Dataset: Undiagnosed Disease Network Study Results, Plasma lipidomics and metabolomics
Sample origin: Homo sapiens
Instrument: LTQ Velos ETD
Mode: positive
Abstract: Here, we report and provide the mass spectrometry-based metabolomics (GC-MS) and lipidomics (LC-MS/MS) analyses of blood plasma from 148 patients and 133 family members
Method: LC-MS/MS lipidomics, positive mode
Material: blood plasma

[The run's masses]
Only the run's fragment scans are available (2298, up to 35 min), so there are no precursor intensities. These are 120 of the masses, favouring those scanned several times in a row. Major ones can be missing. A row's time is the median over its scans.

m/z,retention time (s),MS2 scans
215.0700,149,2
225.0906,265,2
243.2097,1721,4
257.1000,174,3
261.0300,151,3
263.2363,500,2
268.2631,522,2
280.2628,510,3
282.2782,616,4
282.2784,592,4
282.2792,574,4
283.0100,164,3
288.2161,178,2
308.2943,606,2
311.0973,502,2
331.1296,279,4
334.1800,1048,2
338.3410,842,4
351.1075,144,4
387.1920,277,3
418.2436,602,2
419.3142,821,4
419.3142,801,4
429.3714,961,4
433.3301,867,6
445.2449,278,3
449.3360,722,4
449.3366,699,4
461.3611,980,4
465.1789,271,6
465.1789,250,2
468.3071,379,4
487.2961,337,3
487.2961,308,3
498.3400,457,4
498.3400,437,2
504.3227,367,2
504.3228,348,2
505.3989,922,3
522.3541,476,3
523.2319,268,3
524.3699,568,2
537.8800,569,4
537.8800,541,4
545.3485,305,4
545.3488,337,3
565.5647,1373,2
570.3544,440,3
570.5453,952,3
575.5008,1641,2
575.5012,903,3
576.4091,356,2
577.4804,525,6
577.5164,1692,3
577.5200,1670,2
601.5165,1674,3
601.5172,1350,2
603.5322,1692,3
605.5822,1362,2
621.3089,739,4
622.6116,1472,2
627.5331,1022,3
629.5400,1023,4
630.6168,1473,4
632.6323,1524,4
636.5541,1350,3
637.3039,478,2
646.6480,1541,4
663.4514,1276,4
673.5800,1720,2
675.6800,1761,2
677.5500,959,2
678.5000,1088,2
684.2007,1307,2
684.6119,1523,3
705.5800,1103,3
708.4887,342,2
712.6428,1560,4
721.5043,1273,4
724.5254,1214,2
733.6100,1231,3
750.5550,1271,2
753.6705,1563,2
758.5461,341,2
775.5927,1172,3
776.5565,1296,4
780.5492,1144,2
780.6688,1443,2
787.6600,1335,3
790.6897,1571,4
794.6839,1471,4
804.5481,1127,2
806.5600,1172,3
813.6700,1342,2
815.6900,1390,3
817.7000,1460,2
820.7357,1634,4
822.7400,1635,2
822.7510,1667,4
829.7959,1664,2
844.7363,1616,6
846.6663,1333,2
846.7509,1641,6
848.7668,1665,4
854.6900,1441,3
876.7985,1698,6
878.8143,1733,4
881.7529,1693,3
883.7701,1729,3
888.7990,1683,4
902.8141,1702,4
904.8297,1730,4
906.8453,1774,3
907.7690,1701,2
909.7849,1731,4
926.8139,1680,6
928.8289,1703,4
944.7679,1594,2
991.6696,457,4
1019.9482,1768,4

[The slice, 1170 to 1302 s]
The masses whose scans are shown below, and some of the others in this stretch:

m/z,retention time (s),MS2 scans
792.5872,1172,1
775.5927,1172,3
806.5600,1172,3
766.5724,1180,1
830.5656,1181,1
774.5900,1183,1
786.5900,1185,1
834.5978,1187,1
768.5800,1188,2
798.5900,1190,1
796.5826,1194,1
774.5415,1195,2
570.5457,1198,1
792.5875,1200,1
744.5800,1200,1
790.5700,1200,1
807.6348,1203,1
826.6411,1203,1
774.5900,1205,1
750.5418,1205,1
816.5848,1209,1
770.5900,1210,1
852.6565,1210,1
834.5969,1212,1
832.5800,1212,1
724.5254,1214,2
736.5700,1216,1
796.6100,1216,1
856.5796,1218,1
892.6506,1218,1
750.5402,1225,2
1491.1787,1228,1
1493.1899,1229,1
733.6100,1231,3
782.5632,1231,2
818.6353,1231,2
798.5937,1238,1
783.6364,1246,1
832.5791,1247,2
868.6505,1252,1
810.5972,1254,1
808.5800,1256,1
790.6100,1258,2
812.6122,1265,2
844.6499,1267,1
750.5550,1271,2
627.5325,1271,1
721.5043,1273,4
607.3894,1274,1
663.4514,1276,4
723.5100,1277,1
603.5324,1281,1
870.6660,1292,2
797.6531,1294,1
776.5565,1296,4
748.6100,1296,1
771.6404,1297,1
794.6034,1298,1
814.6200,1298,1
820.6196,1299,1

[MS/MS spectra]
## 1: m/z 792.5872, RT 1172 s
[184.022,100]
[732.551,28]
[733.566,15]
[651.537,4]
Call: Tentative composition C46H83NO7P+.

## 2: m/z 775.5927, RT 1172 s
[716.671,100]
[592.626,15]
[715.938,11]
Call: Tentative composition C42H84N2O8P+. Much of the strong signal is not assigned to this ion.

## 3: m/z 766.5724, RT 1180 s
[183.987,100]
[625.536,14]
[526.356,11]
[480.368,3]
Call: Tentative composition C44H81NO7P+. This scan alone may not settle the call.

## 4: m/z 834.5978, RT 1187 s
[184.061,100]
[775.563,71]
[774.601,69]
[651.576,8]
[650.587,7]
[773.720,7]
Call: C48H85NO8P+; most likely C48H84NO8P as [M+H]+. No structure assigned. This scan alone may not settle the call.
Annotated peaks:
- 184.061 C8H10NO4+
- 650.587 C44H76NO2+ loss of C4H9O6P
- 775.563 C46H80O7P+ loss of C2H5NO

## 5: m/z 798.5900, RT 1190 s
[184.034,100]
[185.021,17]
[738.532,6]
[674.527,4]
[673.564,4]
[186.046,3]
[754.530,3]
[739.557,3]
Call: Tentative composition C45H83NO8P+. What was isolated is the M+2 isotope of that ion.

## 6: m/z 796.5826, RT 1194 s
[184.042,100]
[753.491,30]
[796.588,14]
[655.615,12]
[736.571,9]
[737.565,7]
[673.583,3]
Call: Tentative composition C45H83NO8P+. This scan alone may not settle the call.

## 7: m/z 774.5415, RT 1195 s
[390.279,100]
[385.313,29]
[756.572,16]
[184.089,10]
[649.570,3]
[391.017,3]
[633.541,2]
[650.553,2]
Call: The ion is C45H77NO7P+. Class: Glycerophospholipids. This scan alone may not settle the call.
Annotated peaks:
- 390.279 C27H36NO+

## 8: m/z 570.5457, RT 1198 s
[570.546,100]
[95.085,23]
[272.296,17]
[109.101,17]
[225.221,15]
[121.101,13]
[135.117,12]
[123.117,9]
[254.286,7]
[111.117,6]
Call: Tentative composition C35H72NO4+. This scan alone may not settle the call.
Annotated peaks:
- 95.085 C7H11+
- 109.101 C8H13+
- 111.117 C8H15+
- 121.101 C9H13+
- 123.117 C9H15+
- 135.117 C10H15+
- 225.221 C15H29O+
- 570.546 C35H72NO4+ (precursor)

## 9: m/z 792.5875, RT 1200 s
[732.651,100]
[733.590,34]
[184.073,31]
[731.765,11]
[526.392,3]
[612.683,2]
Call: Tentative composition C46H83NO7P+. This scan alone may not settle the call. Much of the strong signal is not assigned to this ion.

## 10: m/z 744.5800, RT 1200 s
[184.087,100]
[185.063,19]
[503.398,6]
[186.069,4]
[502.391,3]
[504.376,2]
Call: Tentative composition C42H81NO7P+. What was isolated is the M+2 isotope of that ion.

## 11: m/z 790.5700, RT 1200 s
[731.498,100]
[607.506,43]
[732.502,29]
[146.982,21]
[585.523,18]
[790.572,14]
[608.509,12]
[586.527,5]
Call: C44H82NNaO7P+; most likely C44H82NO7P as [M+Na]+. No structure assigned. Class: Glycerophospholipids.
Annotated peaks:
- 146.982 C2H5NaO4P+
- 585.523 C39H69O3+
- 731.498 C41H73NaO7P+ loss of C3H9N
- 790.572 C44H82NNaO7P+ (precursor)

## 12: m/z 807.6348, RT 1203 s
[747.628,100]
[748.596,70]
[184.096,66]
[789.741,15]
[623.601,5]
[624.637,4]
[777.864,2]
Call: Likely the lipid SM 42:5;O2 (C47H87N2O6P, [M+H]+). This scan alone may not settle the call.
Annotated peaks:
- 184.096 C9H14NO3+
- 747.628 C46H86NO4P+•

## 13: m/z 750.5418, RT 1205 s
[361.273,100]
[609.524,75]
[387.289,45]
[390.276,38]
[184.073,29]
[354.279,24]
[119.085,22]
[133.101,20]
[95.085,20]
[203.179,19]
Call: The ion is C43H77NO7P+. Class: Glycerophospholipids.
Annotated peaks:
- 95.085 C7H11+
- 119.085 C9H11+
- 133.101 C10H13+
- 184.073 C5H15NO4P+
- 203.179 C15H23+
- 354.279 C24H36NO+
- 361.273 C23H37O3+
- 387.289 C25H39O3+
- 390.276 C20H41NO4P+
- 609.524 C41H69O3+ loss of C2H8NO4P

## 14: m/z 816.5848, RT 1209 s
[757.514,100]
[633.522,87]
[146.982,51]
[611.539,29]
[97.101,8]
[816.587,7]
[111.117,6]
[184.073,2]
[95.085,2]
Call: C46H84NNaO7P+; most likely C46H84NO7P as [M+Na]+. No structure assigned.
Annotated peaks:
- 97.101 C7H13+
- 111.117 C8H15+
- 146.982 C2H5NaO4P+
- 611.539 C41H71O3+
- 757.514 C43H75NaO7P+ loss of C3H9N
- 816.587 C46H84NNaO7P+ (precursor)

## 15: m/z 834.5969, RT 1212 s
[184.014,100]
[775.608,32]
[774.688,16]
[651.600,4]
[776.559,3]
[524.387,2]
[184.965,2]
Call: Tentative composition C48H85NO8P+.

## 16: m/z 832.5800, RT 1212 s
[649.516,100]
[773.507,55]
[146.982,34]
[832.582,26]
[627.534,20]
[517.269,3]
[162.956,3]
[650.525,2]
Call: The ion is C46H84NNaO8P+. Class: Glycerophospholipids.
Annotated peaks:
- 146.982 C2H5NaO4P+
- 627.534 C41H71O4+
- 773.507 C43H75NaO8P+ loss of C3H9N
- 832.582 C46H84NNaO8P+ (precursor)

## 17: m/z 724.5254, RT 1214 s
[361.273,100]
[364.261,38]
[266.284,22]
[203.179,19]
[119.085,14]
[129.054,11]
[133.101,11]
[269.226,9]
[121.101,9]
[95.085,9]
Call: The ion is C41H75NO7P+.
Annotated peaks:
- 95.085 C7H11+
- 119.085 C9H11+
- 121.101 C9H13+
- 129.054 C6H9O3+
- 133.101 C10H13+
- 203.179 C15H23+
- 266.284 C18H36N+
- 269.226 C20H29+
- 361.273 C23H37O3+
- 364.261 C18H39NO4P+

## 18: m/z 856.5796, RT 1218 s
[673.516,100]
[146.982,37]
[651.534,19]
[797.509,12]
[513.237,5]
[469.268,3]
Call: Tentatively the lipid PC 40:6 (C48H84NO8P, [M+Na]+).
Annotated peaks:
- 146.982 C2H5NaO4P+
- 513.237 C27H39NaO6P+
- 651.534 C43H71O4+
- 797.509 C45H75NaO8P+ loss of C3H9N

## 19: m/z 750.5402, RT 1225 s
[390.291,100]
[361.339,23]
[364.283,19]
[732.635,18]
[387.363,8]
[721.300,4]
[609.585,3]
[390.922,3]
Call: Tentative composition C43H77NO7P+. Class: Glycerophospholipids. This scan alone may not settle the call.
Annotated peaks:
- 364.283 C22H38NO3+

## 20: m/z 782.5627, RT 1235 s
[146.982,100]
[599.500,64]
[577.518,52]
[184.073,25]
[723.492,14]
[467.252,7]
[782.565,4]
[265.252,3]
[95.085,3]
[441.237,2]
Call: [M+Na]+ of PC 34:1, C42H82NO8P.
Annotated peaks:
- 146.982 C2H5NaO4P+
- 467.252 C23H41NaO6P+
- 577.518 C37H69O4+
- 599.500 C37H68NaO4+ loss of C5H14NO4P
- 723.492 C39H73NaO8P+ loss of C3H9N
- 782.565 C42H82NNaO8P+ (precursor)

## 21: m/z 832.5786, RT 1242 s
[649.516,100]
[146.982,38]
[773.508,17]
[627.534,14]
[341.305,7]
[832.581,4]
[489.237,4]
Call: Tentatively the lipid PC 38:4 (C46H84NO8P, [M+Na]+).
Annotated peaks:
- 146.982 C2H5NaO4P+
- 341.305 C21H41O3+
- 489.237 C25H39NaO6P+
- 627.534 C41H71O4+
- 773.508 C43H75NaO8P+ loss of C3H9N
- 832.581 C46H84NNaO8P+ (precursor)

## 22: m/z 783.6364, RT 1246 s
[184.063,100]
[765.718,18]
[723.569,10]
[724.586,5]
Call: Tentatively the lipid SM 40:3;O2 (C45H87N2O6P, [M+H]+). This scan alone may not settle the call.
Annotated peaks:
- 184.063 C11H8N2O+•
- 723.569 C43H80O6P+ loss of C2H8N2

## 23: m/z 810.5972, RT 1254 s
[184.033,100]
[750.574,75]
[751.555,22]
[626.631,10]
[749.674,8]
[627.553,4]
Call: Tentative composition C46H85NO8P+. This scan alone may not settle the call.

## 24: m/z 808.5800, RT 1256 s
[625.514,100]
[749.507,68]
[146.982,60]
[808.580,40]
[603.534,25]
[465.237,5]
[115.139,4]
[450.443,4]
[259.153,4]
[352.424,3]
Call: Tentative composition C44H84NNaO8P+.
Annotated peaks:
- 146.982 C2H5NaO4P+
- 465.237 C23H39NaO6P+
- 603.534 C39H71O4+
- 749.507 C41H75NaO8P+ loss of C3H9N
- 808.580 C44H84NNaO8P+ (precursor)

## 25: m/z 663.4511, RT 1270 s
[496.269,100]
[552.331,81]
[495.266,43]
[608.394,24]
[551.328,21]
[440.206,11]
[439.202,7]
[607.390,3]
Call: [M+H]+ of C42H63O4P, probably Tris(2,4-di-tert-butylphenyl)phosphate, CC(C)(C)c1ccc(OP(=O)(Oc2ccc(C(C)(C)C)cc2C(C)(C)C)Oc2ccc(C(C)(C)C)cc2C(C)(C)C)c(C(C)(C)C)c1.

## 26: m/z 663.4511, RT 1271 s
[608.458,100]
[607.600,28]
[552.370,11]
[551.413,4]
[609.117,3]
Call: The ion is C42H64O4P+. This scan alone may not settle the call. Much of the strong signal is not assigned to this ion.

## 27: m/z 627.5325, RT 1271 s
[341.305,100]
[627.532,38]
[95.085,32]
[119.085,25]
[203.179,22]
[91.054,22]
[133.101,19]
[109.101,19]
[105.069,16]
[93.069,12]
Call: The ion is C41H71O4+. Class: Glycerolipids.
Annotated peaks:
- 91.054 C7H7+
- 93.069 C7H9+
- 95.085 C7H11+
- 105.069 C8H9+
- 109.101 C8H13+
- 119.085 C9H11+
- 133.101 C10H13+
- 203.179 C15H23+
- 341.305 C21H41O3+
- 627.532 C41H71O4+ (precursor)

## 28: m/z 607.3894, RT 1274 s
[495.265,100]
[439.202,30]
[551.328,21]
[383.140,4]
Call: C38H56O4P+; most likely C38H55O4P as [M+H]+. No structure assigned. Class: Organic phosphoric acids and derivatives.
Annotated peaks:
- 439.202 C26H32O4P+ loss of C12H24
- 495.265 C30H40O4P+ loss of C8H16
- 551.328 C34H48O4P+ loss of C4H8
Chance of each structure for C38H55O4P [M+H]+:
- CC(C)(C)c1ccc(OP(=O)(Oc2ccc(C(C)(C)C)cc2C(C)(C)C)Oc2ccc(C(C)(C)C)cc2C(C)(C)C)cc1 (in silico) 0.16
- (2-tert-butylphenyl) bis(2,4-ditert-butylphenyl) phosphate, CC(C)(C)c1ccc(OP(=O)(Oc2ccccc2C(C)(C)C)Oc2ccc(C(C)(C)C)cc2C(C)(C)C)c(C(C)(C)C)c1 0.04
- other 0.80

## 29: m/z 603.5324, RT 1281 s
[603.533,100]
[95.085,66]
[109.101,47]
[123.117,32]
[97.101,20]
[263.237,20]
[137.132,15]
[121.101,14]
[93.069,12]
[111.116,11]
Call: C39H71O4+; most likely C39H72O5 as [M+H-H2O]+. No structure assigned. Class: Glycerolipids.
Annotated peaks:
- 93.069 C7H9+
- 95.085 C7H11+
- 97.101 C7H13+
- 109.101 C8H13+
- 111.116 C8H15+
- 121.101 C9H13+
- 123.117 C9H15+
- 137.132 C10H17+
- 263.237 C18H31O+
- 603.533 C39H71O4+ (precursor)

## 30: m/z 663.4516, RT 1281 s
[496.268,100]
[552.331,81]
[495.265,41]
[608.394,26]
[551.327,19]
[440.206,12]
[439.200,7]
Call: [M+H]+ of C42H63O4P, probably Tris(2,4-di-tert-butylphenyl)phosphate, CC(C)(C)c1ccc(OP(=O)(Oc2ccc(C(C)(C)C)cc2C(C)(C)C)Oc2ccc(C(C)(C)C)cc2C(C)(C)C)c(C(C)(C)C)c1.

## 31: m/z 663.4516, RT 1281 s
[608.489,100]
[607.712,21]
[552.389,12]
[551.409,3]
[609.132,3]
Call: The ion is C42H64O4P+. This scan alone may not settle the call. Much of the strong signal is not assigned to this ion.

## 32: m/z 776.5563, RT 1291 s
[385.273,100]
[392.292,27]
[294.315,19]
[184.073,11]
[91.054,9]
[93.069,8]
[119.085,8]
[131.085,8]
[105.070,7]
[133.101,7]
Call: The ion is C45H79NO7P+.
Annotated peaks:
- 91.054 C7H7+
- 93.069 C7H9+
- 105.070 C8H9+
- 119.085 C9H11+
- 131.085 C10H11+
- 133.101 C10H13+
- 184.073 C5H15NO4P+
- 294.315 C20H40N+
- 385.273 C25H37O3+
- 392.292 C20H43NO4P+

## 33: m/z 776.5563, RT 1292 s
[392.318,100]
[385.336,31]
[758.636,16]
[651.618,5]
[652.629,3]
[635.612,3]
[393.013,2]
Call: The ion is C45H79NO7P+. Class: Glycerophospholipids. This scan alone may not settle the call.

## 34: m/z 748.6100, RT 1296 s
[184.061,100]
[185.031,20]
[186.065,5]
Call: Tentative composition C42H85NO7P+. What was isolated is the M+2 isotope of that ion.

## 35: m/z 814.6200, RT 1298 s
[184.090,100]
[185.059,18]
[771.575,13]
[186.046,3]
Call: Tentative composition C46H87NO8P+. What was isolated is the M+2 isotope of that ion.

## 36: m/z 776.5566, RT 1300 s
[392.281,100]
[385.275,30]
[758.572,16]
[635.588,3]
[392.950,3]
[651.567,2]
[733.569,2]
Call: Tentative composition C45H79NO7P+.

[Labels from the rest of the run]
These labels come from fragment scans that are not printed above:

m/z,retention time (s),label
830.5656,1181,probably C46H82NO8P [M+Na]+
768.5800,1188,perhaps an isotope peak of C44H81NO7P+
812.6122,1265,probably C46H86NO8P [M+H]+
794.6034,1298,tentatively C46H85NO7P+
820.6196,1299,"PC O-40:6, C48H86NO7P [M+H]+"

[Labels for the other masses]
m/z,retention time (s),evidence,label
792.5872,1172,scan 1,tentatively C46H83NO7P+
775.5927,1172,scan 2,tentatively C42H84N2O8P+ (the spectrum may be mixed)
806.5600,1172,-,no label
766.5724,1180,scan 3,tentatively C44H81NO7P+
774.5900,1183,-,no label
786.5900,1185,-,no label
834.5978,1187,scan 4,probably C48H84NO8P [M+H]+
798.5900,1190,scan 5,perhaps an isotope peak of C45H83NO8P+
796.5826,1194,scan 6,tentatively C45H83NO8P+
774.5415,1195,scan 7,probably C45H77NO7P+
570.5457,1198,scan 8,tentatively C35H72NO4+
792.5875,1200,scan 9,tentatively C46H83NO7P+ (the spectrum may be mixed)
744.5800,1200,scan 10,perhaps an isotope peak of C42H81NO7P+
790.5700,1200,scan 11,probably C44H82NO7P [M+Na]+
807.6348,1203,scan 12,"likely SM 42:5;O2, C47H87N2O6P [M+H]+"
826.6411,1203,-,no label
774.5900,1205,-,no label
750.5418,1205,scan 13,C43H77NO7P+
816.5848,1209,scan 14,probably C46H84NO7P [M+Na]+
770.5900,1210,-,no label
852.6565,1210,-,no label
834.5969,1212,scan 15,tentatively C48H85NO8P+
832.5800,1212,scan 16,C46H84NNaO8P+
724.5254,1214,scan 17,C41H75NO7P+
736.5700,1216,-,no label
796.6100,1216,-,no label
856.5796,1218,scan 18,"tentatively PC 40:6, C48H84NO8P [M+Na]+"
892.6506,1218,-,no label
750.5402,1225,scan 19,tentatively C43H77NO7P+
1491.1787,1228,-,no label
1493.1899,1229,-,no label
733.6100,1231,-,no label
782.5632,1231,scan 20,"PC 34:1, C42H82NO8P [M+Na]+"
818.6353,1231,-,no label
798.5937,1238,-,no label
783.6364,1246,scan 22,"tentatively SM 40:3;O2, C45H87N2O6P [M+H]+"
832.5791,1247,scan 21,"tentatively PC 38:4, C46H84NO8P [M+Na]+"
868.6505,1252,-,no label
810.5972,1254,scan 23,tentatively C46H85NO8P+
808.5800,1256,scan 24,tentatively C44H84NNaO8P+
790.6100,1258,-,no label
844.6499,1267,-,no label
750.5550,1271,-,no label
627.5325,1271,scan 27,C41H71O4+
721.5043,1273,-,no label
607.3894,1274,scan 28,probably C38H55O4P [M+H]+
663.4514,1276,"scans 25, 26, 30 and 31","likely Tris(2,4-di-tert-butylphenyl)phosphate, C42H63O4P [M+H]+, usually a lab contaminant"
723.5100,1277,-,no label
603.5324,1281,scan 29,probably C39H72O5 [M+H-H2O]+
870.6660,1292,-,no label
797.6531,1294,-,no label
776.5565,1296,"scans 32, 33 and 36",C45H79NO7P+
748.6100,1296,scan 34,perhaps an isotope peak of C42H85NO7P+
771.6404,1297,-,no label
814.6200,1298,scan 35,perhaps an isotope peak of C46H87NO8P+